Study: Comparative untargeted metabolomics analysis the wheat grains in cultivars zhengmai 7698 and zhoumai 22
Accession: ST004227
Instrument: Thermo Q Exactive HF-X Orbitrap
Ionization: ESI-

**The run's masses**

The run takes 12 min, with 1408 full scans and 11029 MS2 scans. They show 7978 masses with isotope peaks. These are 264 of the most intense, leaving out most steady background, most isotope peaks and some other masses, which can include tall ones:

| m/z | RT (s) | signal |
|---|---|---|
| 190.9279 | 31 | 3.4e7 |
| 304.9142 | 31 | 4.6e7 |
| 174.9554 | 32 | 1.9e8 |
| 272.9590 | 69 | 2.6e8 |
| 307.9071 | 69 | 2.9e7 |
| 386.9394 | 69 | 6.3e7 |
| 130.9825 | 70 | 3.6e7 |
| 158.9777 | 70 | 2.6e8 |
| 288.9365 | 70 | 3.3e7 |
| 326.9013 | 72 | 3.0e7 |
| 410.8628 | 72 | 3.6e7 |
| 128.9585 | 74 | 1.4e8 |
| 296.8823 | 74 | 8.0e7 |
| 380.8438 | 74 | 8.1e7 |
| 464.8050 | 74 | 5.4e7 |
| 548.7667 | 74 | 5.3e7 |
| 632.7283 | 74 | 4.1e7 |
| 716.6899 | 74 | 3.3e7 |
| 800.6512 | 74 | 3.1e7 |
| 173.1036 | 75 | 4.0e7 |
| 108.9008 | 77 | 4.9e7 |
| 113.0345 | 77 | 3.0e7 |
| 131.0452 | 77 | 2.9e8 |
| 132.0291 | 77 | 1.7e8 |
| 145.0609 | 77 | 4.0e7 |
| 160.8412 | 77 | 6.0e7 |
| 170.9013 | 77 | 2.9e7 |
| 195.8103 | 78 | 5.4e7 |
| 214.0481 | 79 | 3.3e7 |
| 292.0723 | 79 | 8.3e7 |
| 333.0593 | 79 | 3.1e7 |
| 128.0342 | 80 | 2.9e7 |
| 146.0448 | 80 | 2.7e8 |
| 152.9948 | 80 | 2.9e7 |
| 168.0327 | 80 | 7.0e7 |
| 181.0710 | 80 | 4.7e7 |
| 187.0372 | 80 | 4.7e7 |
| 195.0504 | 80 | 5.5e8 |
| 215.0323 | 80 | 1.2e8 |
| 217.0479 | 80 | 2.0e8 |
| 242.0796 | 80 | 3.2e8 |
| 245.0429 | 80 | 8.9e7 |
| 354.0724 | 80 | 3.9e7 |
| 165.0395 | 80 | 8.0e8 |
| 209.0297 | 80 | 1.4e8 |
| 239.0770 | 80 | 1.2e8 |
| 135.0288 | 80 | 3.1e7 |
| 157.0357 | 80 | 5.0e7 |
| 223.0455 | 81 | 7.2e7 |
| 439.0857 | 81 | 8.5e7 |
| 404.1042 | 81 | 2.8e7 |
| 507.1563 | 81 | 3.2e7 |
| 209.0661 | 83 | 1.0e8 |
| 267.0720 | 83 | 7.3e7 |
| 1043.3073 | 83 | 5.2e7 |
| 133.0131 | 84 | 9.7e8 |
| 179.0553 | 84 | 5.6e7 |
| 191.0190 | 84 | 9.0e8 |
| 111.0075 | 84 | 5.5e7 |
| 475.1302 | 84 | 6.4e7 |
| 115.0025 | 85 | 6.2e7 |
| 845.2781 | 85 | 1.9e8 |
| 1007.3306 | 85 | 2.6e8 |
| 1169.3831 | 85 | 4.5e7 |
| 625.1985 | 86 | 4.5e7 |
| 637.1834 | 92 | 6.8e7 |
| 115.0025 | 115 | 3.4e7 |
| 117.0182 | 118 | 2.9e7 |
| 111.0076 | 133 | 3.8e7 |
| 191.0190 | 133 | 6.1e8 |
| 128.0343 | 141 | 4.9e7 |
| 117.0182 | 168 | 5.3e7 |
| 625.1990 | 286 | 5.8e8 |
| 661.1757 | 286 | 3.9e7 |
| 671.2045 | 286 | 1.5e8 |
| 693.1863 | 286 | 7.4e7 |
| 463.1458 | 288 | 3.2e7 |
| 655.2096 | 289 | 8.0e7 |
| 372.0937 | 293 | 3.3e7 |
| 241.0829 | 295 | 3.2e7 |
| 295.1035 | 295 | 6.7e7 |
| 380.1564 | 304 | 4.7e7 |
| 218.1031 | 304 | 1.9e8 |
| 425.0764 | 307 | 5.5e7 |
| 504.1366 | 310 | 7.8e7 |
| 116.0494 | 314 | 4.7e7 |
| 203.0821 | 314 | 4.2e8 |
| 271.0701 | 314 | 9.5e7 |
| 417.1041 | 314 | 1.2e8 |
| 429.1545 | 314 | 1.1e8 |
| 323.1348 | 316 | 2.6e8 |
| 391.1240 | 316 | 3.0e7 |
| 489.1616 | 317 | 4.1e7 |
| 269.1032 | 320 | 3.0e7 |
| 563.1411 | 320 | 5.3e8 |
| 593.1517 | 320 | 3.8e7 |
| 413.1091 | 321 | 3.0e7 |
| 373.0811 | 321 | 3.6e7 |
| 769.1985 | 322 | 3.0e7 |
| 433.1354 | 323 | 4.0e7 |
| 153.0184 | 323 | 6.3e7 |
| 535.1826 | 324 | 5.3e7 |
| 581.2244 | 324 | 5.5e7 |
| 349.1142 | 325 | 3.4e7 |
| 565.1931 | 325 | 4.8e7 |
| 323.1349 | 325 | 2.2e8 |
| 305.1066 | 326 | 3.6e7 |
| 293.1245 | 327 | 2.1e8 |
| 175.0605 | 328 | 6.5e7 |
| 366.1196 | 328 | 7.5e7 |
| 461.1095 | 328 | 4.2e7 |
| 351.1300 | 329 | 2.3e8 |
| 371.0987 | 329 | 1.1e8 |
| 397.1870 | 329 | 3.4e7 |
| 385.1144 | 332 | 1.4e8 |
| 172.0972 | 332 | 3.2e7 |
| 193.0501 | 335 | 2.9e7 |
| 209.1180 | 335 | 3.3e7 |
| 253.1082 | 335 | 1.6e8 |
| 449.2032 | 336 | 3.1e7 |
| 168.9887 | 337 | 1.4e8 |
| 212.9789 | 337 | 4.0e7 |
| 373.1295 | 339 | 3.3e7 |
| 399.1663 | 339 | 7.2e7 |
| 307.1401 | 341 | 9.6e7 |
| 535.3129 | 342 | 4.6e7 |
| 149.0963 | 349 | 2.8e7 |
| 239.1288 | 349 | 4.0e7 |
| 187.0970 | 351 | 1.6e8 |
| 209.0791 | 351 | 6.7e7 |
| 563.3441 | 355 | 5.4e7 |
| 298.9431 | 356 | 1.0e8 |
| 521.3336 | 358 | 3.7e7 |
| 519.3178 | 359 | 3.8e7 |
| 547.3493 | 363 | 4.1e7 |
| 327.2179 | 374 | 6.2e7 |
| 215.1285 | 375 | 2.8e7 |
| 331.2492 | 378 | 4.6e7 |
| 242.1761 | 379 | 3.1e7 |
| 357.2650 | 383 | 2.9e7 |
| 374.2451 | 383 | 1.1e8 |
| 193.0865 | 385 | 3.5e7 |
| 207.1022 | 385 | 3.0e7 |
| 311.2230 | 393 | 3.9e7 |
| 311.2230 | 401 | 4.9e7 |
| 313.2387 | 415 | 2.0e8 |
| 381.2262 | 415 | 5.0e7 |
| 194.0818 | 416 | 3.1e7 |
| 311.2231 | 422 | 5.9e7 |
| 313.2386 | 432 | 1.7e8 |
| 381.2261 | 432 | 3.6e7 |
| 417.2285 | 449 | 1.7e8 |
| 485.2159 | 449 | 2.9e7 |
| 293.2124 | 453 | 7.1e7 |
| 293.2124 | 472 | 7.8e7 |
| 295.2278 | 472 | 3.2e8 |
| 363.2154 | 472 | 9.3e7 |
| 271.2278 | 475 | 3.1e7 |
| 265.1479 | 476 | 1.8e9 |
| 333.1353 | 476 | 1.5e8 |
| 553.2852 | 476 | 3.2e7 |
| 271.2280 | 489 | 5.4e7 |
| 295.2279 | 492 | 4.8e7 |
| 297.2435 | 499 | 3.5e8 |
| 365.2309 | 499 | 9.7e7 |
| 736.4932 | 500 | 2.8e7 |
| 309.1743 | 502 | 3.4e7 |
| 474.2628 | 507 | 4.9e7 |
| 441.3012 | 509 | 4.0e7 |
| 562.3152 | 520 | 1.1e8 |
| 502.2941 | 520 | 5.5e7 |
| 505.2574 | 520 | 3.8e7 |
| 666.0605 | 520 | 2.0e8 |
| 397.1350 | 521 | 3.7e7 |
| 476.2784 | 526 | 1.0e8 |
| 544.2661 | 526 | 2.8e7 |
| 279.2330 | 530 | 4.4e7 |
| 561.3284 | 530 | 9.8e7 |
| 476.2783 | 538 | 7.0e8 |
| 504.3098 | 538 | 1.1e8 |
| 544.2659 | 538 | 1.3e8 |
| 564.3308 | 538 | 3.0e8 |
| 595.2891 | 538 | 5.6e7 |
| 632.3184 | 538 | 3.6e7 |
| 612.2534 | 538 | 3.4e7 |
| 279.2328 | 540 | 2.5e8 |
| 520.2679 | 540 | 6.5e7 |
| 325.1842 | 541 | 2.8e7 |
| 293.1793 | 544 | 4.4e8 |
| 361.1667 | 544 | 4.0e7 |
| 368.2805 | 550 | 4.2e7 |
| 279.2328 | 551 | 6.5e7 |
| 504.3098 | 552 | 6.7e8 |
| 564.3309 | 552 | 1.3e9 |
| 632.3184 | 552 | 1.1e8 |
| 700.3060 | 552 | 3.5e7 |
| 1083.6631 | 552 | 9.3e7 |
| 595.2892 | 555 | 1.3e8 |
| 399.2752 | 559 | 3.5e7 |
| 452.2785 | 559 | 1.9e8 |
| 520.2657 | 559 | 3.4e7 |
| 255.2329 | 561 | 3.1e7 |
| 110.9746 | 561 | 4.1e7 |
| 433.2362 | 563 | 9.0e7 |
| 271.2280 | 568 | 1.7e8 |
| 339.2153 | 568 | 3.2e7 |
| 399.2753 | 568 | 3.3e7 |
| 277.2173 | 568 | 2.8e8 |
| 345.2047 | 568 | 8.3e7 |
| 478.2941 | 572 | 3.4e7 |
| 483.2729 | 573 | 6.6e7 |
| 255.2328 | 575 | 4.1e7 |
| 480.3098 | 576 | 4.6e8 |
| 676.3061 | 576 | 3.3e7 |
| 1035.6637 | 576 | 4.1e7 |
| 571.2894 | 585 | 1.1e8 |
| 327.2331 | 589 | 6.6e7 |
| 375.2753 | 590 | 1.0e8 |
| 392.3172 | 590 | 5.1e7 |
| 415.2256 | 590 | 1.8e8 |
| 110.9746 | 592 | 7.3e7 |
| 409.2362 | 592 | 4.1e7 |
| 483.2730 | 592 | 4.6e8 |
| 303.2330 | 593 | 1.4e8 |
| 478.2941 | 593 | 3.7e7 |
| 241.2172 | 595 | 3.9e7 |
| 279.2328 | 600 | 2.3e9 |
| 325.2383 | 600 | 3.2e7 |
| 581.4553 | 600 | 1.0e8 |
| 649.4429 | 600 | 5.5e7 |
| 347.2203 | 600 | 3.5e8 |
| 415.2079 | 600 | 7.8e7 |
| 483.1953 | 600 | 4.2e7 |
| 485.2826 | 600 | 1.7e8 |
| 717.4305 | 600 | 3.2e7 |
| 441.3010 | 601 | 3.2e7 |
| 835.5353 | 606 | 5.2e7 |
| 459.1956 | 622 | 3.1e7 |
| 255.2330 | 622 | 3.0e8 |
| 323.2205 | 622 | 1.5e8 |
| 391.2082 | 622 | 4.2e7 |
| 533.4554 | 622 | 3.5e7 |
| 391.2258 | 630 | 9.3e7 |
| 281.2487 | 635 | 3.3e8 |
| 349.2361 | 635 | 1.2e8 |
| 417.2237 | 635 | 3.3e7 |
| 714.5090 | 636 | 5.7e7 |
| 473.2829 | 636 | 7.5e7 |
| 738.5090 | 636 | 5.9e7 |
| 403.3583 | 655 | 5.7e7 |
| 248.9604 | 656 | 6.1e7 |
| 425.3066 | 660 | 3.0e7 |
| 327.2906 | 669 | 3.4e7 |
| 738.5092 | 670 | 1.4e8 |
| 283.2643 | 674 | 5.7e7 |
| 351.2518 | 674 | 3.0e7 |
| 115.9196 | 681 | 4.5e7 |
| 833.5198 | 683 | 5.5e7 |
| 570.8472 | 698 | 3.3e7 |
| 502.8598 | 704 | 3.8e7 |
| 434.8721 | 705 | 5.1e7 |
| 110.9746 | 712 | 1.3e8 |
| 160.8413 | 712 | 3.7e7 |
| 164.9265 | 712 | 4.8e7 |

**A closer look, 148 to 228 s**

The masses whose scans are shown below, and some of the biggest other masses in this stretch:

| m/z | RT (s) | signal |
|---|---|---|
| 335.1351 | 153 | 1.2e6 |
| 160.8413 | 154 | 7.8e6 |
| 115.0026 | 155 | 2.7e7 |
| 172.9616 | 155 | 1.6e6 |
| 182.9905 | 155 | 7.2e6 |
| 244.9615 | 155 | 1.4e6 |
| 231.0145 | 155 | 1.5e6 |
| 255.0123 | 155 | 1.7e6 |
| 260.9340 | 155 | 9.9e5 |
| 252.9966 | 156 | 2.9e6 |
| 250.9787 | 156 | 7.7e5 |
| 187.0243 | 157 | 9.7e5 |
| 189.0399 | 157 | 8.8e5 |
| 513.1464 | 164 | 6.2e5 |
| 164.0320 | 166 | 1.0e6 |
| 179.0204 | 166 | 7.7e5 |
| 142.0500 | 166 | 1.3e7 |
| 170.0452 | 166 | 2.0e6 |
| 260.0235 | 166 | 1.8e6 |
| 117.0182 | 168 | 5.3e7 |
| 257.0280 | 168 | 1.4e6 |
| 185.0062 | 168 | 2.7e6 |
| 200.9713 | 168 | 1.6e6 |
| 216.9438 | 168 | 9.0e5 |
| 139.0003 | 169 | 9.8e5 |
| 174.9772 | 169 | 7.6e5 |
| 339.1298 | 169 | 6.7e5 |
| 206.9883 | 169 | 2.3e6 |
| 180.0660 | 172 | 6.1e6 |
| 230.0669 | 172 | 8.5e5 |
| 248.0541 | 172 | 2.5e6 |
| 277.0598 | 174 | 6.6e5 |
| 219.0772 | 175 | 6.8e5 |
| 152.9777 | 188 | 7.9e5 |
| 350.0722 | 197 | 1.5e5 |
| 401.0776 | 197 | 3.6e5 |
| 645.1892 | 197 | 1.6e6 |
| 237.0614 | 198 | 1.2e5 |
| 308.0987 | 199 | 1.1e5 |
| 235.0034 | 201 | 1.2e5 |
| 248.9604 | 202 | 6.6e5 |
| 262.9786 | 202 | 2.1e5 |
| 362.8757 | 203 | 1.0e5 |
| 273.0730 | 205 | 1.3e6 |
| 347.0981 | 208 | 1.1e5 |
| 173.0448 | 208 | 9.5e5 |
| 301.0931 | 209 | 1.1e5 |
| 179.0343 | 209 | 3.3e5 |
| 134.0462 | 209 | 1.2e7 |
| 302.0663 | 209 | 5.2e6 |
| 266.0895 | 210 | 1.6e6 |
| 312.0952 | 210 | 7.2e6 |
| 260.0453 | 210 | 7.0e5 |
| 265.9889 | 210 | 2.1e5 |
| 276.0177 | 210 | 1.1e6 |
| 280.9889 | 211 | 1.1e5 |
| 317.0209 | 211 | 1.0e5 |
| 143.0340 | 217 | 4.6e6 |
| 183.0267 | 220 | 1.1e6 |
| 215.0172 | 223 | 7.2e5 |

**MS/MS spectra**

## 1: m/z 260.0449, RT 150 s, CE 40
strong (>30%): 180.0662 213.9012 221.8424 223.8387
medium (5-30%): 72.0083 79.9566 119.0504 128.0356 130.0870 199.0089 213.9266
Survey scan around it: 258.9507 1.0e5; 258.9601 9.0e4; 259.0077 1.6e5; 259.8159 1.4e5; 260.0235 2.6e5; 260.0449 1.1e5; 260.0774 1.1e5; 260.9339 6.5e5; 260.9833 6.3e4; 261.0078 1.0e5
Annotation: No confident formula. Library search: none. The spectrum may be mixed.

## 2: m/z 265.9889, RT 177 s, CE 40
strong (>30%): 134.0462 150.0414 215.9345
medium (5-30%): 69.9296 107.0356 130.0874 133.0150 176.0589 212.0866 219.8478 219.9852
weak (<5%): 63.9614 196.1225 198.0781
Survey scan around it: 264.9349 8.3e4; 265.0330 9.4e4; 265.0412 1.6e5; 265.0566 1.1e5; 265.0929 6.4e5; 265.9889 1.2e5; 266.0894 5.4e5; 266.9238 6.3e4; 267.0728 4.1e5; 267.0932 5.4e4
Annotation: No confident formula. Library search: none. The spectrum may be mixed.

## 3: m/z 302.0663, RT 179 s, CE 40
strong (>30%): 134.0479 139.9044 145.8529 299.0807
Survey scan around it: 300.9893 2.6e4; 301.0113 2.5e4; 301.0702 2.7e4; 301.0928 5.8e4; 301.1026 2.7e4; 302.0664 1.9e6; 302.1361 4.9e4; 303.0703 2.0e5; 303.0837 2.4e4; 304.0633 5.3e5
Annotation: Best ion formula, uncertain: C10H13ClN5O4-.

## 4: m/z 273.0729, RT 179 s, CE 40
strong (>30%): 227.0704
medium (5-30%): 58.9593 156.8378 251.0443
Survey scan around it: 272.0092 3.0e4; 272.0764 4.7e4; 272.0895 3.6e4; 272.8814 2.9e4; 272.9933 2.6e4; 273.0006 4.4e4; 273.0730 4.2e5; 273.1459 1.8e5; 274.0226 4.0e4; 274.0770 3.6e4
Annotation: Best ion formula, uncertain: C10H13N2O7-.

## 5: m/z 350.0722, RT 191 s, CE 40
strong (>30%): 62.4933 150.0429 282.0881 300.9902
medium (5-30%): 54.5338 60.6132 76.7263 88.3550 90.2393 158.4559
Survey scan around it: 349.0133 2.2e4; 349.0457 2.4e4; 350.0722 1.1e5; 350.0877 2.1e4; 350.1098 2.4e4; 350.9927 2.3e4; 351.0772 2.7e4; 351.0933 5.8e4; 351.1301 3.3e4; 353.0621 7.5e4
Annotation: Best ion formula, uncertain: C11H13N5NaO7-. Another ion of the same compound would help confirm this. Much of the strong signal is not assigned to this ion.

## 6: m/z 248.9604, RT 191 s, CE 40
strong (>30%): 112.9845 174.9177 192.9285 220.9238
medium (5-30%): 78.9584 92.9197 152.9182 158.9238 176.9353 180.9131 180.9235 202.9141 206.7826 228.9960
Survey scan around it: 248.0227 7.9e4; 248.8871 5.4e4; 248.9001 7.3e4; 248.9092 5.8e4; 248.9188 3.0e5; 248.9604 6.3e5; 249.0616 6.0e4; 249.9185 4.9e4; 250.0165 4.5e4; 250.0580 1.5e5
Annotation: Reads as inorganic or metal-containing ion. The spectrum may be mixed.

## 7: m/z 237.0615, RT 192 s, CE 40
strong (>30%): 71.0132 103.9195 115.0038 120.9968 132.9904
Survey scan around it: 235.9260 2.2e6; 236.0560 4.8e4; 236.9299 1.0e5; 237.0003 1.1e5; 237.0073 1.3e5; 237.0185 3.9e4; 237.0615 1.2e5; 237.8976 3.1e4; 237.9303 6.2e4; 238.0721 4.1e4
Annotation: Best ion formula, uncertain: C8H13O8-. A better scan would help confirm this. Much of the strong signal is not assigned to this ion. The spectrum may be mixed.

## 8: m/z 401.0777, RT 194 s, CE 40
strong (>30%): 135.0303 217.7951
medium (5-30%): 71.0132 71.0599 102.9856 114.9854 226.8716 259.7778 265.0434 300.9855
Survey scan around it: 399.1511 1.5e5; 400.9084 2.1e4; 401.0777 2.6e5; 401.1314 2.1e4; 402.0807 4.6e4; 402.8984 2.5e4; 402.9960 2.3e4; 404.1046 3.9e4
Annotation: Reads as inorganic or metal-containing ion.

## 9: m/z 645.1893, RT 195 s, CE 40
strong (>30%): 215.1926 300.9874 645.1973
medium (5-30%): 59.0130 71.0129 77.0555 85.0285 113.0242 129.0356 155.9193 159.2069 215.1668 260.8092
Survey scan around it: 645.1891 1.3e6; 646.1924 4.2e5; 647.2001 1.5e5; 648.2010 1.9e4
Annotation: No confident formula. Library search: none.

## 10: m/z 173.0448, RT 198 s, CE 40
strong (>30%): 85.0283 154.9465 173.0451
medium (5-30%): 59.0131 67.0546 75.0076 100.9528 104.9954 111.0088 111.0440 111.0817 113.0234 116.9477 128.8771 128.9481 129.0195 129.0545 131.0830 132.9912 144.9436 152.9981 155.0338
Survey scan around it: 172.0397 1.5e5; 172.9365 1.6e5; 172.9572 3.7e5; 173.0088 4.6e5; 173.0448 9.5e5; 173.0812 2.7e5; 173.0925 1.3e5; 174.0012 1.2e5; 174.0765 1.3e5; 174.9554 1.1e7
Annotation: Best ion formula, uncertain: C7H9O5-. The spectrum may be mixed.

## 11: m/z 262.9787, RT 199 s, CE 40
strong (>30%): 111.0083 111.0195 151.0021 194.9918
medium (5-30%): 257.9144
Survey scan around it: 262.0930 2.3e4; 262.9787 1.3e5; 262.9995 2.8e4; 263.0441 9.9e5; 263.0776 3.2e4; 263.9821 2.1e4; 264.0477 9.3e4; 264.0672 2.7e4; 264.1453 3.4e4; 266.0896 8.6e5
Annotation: No confident formula. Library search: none. The spectrum may be mixed.

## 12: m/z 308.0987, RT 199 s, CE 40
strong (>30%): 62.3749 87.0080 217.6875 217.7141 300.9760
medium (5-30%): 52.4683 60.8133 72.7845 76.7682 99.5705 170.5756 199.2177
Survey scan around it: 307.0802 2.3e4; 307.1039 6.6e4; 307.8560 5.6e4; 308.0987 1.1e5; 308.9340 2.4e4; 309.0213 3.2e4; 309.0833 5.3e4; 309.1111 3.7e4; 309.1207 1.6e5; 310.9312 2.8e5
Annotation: Best ion formula, uncertain: C11H18NO9-. Much of the strong signal is not assigned to this ion.

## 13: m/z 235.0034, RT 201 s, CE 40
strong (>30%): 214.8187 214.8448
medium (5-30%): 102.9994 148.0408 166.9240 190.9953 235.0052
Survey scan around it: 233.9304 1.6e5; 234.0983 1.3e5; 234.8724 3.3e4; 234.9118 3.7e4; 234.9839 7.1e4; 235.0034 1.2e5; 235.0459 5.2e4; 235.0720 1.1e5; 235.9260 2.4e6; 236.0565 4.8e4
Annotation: Reads as inorganic or metal-containing ion. The spectrum may be mixed.

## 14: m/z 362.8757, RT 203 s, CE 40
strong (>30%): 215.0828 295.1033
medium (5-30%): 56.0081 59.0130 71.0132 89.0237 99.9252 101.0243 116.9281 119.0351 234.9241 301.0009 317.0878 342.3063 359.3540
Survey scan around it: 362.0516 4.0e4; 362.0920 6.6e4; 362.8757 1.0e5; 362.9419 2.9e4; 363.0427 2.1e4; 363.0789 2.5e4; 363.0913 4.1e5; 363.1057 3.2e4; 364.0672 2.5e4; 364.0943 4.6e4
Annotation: No confident formula. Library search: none. The spectrum may be mixed.

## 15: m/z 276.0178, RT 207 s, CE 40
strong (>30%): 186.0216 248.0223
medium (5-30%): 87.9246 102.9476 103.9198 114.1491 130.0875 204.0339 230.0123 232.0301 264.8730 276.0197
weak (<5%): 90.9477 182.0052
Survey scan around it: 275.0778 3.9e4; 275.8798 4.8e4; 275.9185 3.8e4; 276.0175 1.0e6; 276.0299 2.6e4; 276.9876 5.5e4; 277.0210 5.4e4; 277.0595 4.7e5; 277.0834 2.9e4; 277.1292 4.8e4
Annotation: Formula candidates: C9H10NO7S-, score 0.35. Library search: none.

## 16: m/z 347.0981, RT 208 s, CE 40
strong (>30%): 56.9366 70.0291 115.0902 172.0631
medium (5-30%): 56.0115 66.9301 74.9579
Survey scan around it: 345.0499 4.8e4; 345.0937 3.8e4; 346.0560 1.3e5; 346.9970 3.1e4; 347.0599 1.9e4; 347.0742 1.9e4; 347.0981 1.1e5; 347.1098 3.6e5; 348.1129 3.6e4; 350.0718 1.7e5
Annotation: Best ion formula, uncertain: C14H19O10-. Another ion of the same compound would help confirm this. The spectrum may be mixed.

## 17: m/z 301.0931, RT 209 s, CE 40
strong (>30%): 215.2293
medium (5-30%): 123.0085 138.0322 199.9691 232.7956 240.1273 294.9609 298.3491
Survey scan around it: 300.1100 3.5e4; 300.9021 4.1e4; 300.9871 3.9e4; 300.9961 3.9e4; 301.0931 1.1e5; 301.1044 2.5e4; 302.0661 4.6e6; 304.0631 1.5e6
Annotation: The ion is C13H17O8-. A better scan would help confirm this. Much of the strong signal is not assigned to this ion. The spectrum may be mixed.

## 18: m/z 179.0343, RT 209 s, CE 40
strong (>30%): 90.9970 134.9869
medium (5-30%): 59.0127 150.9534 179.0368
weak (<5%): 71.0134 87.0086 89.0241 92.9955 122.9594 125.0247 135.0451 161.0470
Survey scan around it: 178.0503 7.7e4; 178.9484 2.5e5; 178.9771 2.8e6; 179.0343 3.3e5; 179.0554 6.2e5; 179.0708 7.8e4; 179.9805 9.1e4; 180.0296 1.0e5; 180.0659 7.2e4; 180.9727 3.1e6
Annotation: Best ion formula, uncertain: C9H7O4-. Another ion of the same compound would help confirm this. Much of the strong signal is not assigned to this ion. The spectrum may be mixed.

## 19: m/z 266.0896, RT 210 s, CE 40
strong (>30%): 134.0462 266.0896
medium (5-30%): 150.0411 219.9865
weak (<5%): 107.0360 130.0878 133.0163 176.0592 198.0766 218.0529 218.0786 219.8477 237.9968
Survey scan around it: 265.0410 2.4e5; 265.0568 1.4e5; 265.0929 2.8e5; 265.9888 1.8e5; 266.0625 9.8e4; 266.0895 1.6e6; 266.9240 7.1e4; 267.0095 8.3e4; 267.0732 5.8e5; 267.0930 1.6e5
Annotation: This mass peaks at the same time as that of scan 3, and the two masses fit one molecule, C10H13N5O4, as [M+Cl]- there and [M-H]- here. Tentatively Adenosine, Nc1ncnc2c1ncn2C1OC(CO)C(O)C1O or a related isomer (C10H13N5O4, [M-H]-).
Peak formulas, by exact mass: 134.0462 C5H4N5- | 150.0411 C5H4N5O- | 266.0896 C10H12N5O4- (precursor)
Ranked candidates for C10H13N5O4 [M-H]-: Adenosine, Nc1ncnc2c1ncn2C1OC(CO)C(O)C1O 0.25 | Nc1nncc2c1ncn2C1OC(CO)C(O)C1O 0.03 | something else 0.72

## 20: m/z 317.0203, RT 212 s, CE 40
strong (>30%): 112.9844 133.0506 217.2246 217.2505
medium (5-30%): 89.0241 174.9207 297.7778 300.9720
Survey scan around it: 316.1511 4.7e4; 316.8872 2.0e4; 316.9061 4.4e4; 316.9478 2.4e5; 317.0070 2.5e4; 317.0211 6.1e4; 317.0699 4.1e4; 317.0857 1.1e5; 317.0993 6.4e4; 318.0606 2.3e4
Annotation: No confident formula. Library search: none. The spectrum may be mixed.

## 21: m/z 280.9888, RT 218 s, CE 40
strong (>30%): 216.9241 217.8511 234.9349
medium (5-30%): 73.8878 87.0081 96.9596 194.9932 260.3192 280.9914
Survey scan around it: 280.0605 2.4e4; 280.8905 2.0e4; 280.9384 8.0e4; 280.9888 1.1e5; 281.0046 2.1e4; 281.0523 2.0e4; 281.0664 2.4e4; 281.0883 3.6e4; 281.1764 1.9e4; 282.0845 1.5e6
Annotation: Reads as inorganic or metal-containing ion. The spectrum may be mixed.

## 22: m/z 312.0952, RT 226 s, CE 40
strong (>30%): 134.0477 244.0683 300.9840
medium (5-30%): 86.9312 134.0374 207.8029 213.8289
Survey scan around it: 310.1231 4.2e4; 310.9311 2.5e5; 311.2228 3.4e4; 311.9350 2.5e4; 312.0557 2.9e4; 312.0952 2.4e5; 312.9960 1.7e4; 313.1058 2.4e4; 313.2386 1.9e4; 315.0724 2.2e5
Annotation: This mass peaks at the same time as that of scan 19, and together they fit one molecule, C10H13N5O4, as [M-H]- there and [M+HCOO]- here. The ion is then C11H14N5O6-.

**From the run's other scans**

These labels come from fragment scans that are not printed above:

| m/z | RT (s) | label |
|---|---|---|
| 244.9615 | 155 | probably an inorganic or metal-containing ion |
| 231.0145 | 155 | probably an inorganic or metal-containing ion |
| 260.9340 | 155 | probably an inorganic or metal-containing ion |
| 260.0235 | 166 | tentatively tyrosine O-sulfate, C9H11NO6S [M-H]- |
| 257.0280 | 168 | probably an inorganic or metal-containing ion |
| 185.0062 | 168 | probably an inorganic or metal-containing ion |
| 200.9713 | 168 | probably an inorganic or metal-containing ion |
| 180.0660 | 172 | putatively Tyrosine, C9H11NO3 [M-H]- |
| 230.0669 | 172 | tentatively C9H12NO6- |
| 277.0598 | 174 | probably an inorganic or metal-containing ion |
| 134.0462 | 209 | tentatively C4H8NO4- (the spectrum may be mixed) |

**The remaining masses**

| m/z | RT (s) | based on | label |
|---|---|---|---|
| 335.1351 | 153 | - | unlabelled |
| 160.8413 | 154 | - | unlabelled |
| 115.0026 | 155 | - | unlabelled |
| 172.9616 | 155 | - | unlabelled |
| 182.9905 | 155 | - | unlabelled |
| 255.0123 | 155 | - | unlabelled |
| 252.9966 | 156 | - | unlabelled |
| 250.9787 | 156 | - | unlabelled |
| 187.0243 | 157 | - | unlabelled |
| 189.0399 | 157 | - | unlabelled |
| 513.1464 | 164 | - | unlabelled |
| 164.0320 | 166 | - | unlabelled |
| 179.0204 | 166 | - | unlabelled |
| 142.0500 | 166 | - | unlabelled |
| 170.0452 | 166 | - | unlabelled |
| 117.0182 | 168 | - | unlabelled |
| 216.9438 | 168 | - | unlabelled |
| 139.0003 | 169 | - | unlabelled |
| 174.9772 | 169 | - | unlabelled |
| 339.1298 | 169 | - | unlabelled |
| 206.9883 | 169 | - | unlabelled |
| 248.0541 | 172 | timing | probably [M-H+HCOONa]- of the molecule that gives 180.0660 (putatively Tyrosine) |
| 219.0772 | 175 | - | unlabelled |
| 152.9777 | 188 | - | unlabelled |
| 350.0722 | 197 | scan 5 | tentatively C11H13N5NaO7- (the spectrum may be mixed) |
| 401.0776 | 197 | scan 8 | probably an inorganic or metal-containing ion |
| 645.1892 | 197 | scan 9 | unlabelled |
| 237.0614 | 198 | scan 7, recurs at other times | tentatively C8H13O8- (the spectrum may be mixed) (perhaps background, or a peak's tail) |
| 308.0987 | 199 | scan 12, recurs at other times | tentatively C11H18NO9- (the spectrum may be mixed) (perhaps background, or a peak's tail) |
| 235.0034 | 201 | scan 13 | probably an inorganic or metal-containing ion |
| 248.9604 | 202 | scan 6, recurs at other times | probably an inorganic or metal-containing ion (perhaps background, or a peak's tail) |
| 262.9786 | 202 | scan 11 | unlabelled |
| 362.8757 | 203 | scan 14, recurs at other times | unlabelled (perhaps background, or a peak's tail) |
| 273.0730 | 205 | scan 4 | tentatively C10H13N2O7- |
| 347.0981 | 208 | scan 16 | tentatively C14H19O10- (the spectrum may be mixed) |
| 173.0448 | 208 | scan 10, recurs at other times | tentatively C7H9O5- (the spectrum may be mixed) (perhaps background, or a peak's tail) |
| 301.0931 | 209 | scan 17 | probably C13H17O8- (the spectrum may be mixed) |
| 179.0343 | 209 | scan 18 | tentatively C9H7O4- (the spectrum may be mixed) |
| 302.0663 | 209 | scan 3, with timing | probably [M+Cl]- of the molecule that gives 266.0895 (tentatively Adenosine or an isomer) |
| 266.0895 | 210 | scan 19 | tentatively Adenosine or an isomer, C10H13N5O4 [M-H]- |
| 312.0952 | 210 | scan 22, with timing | probably [M+HCOO]- of the molecule that gives 266.0895 (tentatively Adenosine or an isomer) |
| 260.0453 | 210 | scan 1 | unlabelled |
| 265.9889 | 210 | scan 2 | unlabelled |
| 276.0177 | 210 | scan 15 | unlabelled |
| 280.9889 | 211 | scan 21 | probably an inorganic or metal-containing ion |
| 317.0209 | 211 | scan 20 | unlabelled |
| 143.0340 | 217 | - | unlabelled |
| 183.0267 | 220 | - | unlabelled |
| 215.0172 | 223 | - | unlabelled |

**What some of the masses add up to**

- At 172 s, 2 masses probably come from one molecule, putatively Tyrosine (C9H11NO3): 180.0660 [M-H]- and 248.0541 [M-H+HCOONa]-.
- At 210 s, 3 masses probably come from one molecule, tentatively Adenosine or an isomer (C10H13N5O4): 266.0895 [M-H]-, 312.0952 [M+HCOO]- and 302.0663 [M+Cl]-.